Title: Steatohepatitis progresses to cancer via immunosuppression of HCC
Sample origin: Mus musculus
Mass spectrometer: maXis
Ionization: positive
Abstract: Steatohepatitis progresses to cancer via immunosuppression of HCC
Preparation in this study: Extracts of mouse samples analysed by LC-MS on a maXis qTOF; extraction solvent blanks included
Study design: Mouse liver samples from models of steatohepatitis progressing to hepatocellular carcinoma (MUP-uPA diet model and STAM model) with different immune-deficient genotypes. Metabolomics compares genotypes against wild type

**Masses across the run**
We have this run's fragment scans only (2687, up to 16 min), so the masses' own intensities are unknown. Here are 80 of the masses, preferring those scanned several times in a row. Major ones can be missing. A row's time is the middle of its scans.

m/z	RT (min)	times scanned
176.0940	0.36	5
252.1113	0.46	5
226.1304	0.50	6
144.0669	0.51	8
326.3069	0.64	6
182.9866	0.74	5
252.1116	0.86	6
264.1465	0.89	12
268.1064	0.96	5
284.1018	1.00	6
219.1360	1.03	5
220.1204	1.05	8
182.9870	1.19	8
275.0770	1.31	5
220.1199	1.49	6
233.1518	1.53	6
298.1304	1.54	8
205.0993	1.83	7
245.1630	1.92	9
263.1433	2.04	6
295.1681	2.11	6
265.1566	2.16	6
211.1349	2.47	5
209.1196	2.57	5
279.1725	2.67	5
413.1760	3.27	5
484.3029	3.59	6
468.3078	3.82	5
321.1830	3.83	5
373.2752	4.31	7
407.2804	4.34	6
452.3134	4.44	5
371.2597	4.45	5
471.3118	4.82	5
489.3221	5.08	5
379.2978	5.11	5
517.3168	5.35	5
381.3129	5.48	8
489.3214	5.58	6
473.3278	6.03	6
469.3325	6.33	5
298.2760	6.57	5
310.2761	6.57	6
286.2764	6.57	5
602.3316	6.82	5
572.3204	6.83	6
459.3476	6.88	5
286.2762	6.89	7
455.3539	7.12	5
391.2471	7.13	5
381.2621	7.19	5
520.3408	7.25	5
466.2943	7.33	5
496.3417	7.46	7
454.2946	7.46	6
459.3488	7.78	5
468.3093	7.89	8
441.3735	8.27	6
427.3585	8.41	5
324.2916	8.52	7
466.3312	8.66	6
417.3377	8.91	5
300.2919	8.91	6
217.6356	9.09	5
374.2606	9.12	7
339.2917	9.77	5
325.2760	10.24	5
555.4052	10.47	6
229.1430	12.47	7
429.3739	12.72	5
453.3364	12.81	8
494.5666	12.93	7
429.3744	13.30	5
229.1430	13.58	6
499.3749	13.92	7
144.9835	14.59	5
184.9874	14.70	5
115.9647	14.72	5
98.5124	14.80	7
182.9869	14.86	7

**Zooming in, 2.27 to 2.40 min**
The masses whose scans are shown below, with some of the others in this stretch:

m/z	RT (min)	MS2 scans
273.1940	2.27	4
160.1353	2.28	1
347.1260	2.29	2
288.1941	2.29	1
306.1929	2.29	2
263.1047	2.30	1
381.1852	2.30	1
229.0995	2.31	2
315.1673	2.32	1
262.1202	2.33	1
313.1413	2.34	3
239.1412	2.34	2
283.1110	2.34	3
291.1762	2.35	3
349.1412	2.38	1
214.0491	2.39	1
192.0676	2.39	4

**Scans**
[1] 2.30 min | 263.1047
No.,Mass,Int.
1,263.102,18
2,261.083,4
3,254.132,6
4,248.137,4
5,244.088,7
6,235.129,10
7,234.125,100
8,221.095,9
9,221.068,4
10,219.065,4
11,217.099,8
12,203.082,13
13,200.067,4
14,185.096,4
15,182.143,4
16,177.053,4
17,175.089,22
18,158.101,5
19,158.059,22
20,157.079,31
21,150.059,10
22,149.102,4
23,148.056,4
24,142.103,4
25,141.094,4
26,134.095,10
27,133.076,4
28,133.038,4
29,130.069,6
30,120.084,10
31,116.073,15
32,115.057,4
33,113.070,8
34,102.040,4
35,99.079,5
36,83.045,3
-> Composition C13H15N2O4+; not identified further. A better scan would help confirm this. Some main peaks are unassigned, so the spectrum may be mixed.

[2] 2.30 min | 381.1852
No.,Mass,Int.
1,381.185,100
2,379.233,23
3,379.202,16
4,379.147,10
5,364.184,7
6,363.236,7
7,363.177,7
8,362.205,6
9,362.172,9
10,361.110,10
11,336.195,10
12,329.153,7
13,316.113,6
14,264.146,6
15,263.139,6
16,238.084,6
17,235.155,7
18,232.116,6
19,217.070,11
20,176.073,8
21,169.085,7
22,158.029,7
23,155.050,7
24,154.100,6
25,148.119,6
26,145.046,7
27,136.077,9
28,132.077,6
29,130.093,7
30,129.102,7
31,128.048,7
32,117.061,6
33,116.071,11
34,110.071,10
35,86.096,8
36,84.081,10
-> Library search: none. No confident formula. Losses from the precursor: H2O to 363.177. Low-mass fragments fit 116.071 C5H10NO2+, 86.096 C5H12N+, 84.081 C5H10N+.

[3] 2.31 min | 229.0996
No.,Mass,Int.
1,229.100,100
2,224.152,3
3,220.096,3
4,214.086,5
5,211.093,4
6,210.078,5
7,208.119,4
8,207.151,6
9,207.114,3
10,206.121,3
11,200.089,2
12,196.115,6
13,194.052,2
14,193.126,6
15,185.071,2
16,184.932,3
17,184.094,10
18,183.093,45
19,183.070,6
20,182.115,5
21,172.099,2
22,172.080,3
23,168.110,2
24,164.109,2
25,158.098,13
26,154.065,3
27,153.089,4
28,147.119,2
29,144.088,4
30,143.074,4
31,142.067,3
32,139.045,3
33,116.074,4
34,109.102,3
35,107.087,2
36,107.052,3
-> Likely formula C13H12N2O2 ([M+H]+, ion C13H13N2O2+). A better scan would help confirm this.

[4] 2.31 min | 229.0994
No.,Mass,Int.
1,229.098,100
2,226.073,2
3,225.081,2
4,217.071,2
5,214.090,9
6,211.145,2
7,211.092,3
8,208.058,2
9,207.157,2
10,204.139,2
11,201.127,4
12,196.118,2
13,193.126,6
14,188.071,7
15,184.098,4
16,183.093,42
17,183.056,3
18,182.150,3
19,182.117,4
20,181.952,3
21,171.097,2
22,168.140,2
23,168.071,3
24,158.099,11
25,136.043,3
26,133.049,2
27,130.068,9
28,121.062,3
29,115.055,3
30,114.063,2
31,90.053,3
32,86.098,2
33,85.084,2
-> Tentatively CC1=NC(C(=O)O)Cc2c1[nH]c1ccccc21 (C13H12N2O2, [M+H]+). A better scan would help confirm this.
Structure candidates for C13H12N2O2 [M+H]+, most likely first: CC1=NC(C(=O)O)Cc2c1[nH]c1ccccc21: 0.56; something else: 0.44

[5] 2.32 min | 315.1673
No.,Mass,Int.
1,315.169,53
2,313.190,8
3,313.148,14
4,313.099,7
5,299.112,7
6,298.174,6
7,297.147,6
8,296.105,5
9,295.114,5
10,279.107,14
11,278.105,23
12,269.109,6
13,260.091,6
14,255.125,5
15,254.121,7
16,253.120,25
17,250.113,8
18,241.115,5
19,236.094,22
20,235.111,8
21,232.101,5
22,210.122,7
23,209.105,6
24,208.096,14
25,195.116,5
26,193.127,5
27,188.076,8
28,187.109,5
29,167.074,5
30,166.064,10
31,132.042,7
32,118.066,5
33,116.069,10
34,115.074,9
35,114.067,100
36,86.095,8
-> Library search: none. No confident formula. Low-mass fragments fit 118.066 C8H8N+, 86.095 C5H12N+.

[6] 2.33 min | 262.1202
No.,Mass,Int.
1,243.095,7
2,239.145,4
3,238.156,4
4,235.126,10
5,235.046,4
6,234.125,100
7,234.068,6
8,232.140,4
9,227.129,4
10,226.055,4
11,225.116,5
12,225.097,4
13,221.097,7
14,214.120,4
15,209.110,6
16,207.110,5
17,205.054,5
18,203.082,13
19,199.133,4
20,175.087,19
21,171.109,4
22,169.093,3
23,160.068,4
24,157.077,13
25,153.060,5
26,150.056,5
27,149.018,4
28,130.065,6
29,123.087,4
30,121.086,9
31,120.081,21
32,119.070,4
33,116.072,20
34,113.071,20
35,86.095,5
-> Tentative composition C13H16N3O3+. A better scan would help confirm this.
Structure candidates for C13H15N3O3 [M+H]+, most likely first: Glycyl-tryptophan, NCC(=O)NC(Cc1c[nH]c2ccccc12)C(=O)O: 0.35; something else: 0.65

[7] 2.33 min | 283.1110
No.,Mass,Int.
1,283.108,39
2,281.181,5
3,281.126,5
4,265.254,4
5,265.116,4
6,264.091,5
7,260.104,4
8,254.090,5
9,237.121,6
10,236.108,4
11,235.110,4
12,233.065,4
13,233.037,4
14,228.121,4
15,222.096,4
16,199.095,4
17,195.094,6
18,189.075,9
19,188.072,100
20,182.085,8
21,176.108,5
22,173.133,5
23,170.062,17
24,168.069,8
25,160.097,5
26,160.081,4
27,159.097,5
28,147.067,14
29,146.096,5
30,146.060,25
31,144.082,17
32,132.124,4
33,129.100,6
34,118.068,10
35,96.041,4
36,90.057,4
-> Likely formula C16H14N2O3 ([M+H]+, ion C16H15N2O3+). A better scan would help confirm this.

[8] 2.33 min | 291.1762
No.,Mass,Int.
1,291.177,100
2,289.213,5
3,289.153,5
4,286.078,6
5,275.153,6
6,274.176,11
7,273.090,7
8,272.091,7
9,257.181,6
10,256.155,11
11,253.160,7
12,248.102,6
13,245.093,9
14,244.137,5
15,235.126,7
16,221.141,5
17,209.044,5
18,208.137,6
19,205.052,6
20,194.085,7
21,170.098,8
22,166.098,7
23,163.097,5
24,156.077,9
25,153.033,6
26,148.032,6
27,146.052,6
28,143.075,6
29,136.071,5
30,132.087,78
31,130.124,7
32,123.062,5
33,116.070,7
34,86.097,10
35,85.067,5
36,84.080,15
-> Tentative composition C13H27N2O3S+. A better scan would help confirm this.

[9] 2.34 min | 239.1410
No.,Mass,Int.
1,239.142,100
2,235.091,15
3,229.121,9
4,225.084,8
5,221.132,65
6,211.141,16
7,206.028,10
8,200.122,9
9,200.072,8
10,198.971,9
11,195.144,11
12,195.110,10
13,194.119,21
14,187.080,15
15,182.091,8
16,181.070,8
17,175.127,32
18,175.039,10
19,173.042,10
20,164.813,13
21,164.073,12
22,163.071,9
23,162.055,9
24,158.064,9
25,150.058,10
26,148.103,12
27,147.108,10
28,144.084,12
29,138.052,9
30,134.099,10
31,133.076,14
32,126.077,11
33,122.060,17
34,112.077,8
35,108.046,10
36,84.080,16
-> Composition C12H19N2O3+; not identified further. A better scan would help confirm this.

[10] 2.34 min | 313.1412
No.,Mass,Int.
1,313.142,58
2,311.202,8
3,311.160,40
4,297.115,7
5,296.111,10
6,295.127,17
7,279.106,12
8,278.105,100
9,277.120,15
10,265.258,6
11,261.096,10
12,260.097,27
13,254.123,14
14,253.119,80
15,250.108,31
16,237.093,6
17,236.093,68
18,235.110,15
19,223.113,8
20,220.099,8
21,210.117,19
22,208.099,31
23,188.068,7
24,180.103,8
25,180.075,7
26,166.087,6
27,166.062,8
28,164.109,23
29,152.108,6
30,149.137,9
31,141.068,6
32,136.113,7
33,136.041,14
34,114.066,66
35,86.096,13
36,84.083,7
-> Tentative composition C14H21N2O6+.

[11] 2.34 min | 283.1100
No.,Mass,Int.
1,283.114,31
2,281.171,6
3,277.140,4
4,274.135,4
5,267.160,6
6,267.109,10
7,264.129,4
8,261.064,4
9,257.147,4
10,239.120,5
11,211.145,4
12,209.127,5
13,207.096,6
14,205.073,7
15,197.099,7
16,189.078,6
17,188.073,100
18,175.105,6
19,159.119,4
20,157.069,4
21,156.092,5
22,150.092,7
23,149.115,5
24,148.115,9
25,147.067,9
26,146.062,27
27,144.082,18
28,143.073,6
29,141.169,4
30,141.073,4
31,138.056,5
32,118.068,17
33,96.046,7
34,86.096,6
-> Likely formula C16H14N2O3 ([M+H]+, ion C16H15N2O3+). A better scan would help confirm this.

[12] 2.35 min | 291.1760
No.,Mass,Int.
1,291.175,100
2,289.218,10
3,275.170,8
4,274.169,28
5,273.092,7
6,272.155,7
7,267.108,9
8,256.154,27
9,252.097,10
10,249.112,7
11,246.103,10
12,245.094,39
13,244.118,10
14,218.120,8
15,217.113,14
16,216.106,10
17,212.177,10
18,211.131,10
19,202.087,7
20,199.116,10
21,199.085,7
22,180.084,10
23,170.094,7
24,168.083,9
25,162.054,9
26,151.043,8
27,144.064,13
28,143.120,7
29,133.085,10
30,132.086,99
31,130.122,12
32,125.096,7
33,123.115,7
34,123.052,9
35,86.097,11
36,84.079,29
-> Tentative composition C13H27N2O3S+. A better scan would help confirm this.

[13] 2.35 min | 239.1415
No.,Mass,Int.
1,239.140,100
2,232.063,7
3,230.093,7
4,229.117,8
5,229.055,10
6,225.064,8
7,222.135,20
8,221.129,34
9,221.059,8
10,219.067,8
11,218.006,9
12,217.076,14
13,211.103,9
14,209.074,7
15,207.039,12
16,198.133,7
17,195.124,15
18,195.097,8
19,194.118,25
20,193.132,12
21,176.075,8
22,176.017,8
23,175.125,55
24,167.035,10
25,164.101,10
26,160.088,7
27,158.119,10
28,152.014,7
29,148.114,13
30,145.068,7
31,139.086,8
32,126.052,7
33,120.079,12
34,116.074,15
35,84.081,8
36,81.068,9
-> Composition C12H19N2O3+; not identified further. A better scan would help confirm this.

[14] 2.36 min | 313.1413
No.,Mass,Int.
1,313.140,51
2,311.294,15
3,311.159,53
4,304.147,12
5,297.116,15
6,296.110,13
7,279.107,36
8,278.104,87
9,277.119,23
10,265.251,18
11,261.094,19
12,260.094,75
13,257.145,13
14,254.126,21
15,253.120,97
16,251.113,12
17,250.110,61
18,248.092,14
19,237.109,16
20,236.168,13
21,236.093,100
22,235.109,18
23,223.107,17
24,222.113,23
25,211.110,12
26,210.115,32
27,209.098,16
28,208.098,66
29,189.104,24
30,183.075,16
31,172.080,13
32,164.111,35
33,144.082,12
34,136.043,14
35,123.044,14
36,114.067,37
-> Tentative composition C14H21N2O6+.

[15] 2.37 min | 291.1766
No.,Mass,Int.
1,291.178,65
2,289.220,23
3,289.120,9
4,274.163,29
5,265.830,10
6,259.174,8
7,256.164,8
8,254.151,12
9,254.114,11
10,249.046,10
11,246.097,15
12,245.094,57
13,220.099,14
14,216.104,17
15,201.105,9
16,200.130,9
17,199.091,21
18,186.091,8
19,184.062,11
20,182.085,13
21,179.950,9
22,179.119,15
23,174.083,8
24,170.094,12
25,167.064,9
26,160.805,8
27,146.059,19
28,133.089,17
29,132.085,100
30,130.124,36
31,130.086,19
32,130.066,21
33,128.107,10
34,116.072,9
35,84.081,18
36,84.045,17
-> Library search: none. No confident formula. Low-mass fragments fit 130.124 C7H16NO+, 116.072 C5H10NO2+, 84.081 C5H10N+, 84.045 C4H6NO+.

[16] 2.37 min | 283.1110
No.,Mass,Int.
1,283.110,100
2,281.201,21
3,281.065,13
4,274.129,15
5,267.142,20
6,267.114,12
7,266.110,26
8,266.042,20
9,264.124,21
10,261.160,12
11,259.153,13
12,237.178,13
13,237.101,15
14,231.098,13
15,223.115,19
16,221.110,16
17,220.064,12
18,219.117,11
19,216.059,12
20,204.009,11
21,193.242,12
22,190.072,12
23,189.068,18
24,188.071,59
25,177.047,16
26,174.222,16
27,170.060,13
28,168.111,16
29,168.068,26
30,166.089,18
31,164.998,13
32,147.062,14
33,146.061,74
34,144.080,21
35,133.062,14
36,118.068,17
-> Tentative composition C16H15N2O3+. A better scan would help confirm this.

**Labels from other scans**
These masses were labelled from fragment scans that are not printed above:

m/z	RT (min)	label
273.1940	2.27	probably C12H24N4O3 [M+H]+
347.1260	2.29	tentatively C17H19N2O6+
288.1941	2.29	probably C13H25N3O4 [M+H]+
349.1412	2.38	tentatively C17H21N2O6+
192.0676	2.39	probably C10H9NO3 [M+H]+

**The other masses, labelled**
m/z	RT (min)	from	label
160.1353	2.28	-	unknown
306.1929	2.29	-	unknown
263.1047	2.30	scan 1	probably C13H15N2O4+ (the spectrum may be mixed)
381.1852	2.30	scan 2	unknown
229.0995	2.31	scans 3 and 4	tentatively CC1=NC(C(=O)O)Cc2c1[nH]c1ccccc21, C13H12N2O2 [M+H]+
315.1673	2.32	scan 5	unknown
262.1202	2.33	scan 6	tentatively C13H16N3O3+
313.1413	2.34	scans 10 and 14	tentatively C14H21N2O6+
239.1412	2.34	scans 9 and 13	probably C12H19N2O3+
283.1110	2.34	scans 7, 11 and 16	probably C16H14N2O3 [M+H]+
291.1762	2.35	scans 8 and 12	tentatively C13H27N2O3S+
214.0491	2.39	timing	probably [M+Na]+ of the molecule that gives 192.0676 (C10H9NO3)

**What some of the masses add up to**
- At 2.39 min, 2 masses probably come from one molecule, C10H9NO3: 192.0676 [M+H]+ and 214.0491 [M+Na]+.